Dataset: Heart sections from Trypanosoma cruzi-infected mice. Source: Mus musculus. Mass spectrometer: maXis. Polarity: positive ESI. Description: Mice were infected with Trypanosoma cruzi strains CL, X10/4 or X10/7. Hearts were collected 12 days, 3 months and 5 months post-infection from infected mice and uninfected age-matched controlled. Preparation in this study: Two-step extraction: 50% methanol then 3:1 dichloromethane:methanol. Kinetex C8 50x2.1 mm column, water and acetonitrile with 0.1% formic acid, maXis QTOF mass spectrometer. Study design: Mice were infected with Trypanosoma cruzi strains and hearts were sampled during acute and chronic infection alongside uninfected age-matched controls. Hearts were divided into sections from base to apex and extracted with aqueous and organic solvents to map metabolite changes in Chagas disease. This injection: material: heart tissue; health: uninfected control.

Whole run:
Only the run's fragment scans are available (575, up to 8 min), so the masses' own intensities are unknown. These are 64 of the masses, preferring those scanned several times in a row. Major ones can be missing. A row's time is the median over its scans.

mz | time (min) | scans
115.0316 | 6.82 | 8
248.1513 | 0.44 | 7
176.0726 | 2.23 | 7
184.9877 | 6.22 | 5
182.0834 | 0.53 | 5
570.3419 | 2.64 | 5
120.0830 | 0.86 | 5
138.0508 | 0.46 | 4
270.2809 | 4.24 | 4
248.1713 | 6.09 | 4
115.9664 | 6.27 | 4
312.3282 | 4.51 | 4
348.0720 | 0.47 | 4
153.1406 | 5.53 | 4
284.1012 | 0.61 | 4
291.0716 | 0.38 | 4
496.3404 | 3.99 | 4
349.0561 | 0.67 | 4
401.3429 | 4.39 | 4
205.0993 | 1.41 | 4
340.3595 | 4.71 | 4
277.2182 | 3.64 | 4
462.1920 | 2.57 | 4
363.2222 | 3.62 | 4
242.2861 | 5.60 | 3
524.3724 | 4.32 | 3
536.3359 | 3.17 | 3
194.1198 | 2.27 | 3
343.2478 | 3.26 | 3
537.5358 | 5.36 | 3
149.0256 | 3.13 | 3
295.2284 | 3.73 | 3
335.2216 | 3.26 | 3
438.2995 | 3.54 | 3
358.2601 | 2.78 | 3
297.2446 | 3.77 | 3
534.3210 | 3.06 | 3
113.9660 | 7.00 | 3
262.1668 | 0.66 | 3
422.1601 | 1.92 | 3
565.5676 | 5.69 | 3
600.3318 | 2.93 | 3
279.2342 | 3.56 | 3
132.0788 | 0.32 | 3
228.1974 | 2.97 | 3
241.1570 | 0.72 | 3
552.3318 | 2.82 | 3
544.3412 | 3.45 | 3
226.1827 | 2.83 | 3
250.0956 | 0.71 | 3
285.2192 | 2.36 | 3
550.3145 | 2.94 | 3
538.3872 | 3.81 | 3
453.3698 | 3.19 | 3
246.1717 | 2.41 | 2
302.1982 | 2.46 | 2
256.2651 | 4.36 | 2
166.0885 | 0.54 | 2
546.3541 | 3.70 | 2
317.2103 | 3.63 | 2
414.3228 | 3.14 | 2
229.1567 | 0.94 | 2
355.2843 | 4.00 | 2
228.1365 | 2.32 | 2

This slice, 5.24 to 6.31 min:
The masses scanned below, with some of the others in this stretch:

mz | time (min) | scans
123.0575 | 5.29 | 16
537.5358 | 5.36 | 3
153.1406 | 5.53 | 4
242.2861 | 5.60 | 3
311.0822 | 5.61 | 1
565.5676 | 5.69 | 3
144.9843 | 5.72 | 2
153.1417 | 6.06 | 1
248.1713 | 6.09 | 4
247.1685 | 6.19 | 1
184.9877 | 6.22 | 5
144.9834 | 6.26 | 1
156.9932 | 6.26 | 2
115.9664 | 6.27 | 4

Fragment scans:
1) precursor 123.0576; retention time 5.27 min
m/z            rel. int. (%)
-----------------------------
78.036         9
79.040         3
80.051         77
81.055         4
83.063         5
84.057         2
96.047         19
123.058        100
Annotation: Precursor loses HCN to 96.047, HNCO to 80.051, CH3NO to 78.036. No formula scored well. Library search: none.

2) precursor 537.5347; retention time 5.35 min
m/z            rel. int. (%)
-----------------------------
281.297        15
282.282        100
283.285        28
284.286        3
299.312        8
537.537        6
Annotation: [M+H]+ of C34H68N2O2; probably N-[2-(hexadecanoylamino)ethyl]hexadecanamide, CCCCCCCCCCCCCCCC(=O)NCCNC(=O)CCCCCCCCCCCCCCC or a near isomer. Class: Fatty Acyls.
Fragment ions: 281.297 C18H37N2+; 282.282 C18H36NO+; 537.537 C34H69N2O2+ precursor

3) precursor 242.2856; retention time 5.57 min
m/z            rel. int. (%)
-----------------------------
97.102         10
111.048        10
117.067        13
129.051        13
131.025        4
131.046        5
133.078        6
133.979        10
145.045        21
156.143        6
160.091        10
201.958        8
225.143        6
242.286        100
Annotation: Ion formula probably C16H36N+. A better scan would help confirm this.

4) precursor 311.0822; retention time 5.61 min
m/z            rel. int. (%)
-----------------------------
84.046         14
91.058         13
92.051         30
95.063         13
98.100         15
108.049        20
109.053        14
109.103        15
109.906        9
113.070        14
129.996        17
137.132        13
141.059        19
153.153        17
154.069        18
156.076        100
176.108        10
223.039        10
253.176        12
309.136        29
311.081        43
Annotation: [M+H]+ of C12H14N4O4S; probably Sulfadimethoxine, COc1cc(NS(=O)(=O)c2ccc(N)cc2)nc(OC)n1 or a near isomer. Class: Benzene and substituted derivatives.
Chance of each structure for C12H14N4O4S [M+H]+: Sulfadimethoxine, COc1cc(NS(=O)(=O)c2ccc(N)cc2)nc(OC)n1, p=0.34; Sulfadoxine, COc1ncnc(NS(=O)(=O)c2ccc(N)cc2)c1OC, p=0.06; sulphamoprine, COc1cc(OC)nc(NS(=O)(=O)c2ccc(N)cc2)n1, p=0.05; something else, p=0.55
Fragment ions: 91.058 C4H11S+; 92.051 C6H6N+; 108.049 C3H10NOS+; 113.070 C5H9N2O+; 129.996 C4H4NO2S+; 154.069 C8H12NS+; 156.076 C6H10N3O2+; 176.108 C11H14NO+; 311.081 C12H15N4O4S+ precursor

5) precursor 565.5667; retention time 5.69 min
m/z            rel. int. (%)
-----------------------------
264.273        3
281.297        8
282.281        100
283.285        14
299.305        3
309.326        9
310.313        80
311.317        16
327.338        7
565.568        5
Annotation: [M+H]+ of C36H72N2O2; probably N-[2-(hexadecanoylamino)ethyl]octadecanamide, CCCCCCCCCCCCCCCCCC(=O)NCCNC(=O)CCCCCCCCCCCCCCC or a near isomer.
Fragment ions: 281.297 C18H37N2+; 282.281 C18H36NO+; 309.326 C20H41N2+; 310.313 C20H40NO+; 327.338 C20H43N2O+; 565.568 C36H73N2O2+ precursor

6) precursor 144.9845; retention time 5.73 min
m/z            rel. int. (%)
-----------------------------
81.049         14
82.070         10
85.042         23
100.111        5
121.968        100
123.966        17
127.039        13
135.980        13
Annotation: Ion formula probably C5H2N2NaS+. A better scan would help confirm this. Much of the strong signal is not assigned to this ion.

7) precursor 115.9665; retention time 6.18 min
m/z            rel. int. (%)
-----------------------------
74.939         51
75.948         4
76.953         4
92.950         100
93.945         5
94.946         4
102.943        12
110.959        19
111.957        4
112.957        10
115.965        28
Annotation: Likely inorganic or metal-containing ion.

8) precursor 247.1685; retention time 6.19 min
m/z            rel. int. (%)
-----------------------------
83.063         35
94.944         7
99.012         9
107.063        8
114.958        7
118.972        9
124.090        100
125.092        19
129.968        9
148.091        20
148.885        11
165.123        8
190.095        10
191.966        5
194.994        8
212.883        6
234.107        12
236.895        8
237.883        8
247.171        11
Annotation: Composition C12H19N6+; not identified further. A better scan would help confirm this. Much of the strong signal is not assigned to this ion.

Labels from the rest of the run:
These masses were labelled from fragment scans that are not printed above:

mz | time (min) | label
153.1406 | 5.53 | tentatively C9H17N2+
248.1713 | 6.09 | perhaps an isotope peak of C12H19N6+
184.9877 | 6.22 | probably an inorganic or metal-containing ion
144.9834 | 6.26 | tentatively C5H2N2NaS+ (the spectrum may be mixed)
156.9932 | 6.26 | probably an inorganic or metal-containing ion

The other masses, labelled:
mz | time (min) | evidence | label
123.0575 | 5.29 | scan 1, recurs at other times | unknown (perhaps background, or a peak's tail)
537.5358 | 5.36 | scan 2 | likely N-[2-(hexadecanoylamino)ethyl]hexadecanamide or an isomer, C34H68N2O2 [M+H]+, usually a lab contaminant
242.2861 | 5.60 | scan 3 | tentatively C16H36N+
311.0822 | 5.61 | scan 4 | likely Sulfadimethoxine or an isomer, C12H14N4O4S [M+H]+, often an added standard
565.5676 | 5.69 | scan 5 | likely N-[2-(hexadecanoylamino)ethyl]octadecanamide or an isomer, C36H72N2O2 [M+H]+, usually a lab contaminant
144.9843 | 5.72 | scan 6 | tentatively C5H2N2NaS+ (the spectrum may be mixed)
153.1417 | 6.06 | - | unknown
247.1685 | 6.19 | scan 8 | probably C12H19N6+ (the spectrum may be mixed)
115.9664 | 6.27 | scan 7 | probably an inorganic or metal-containing ion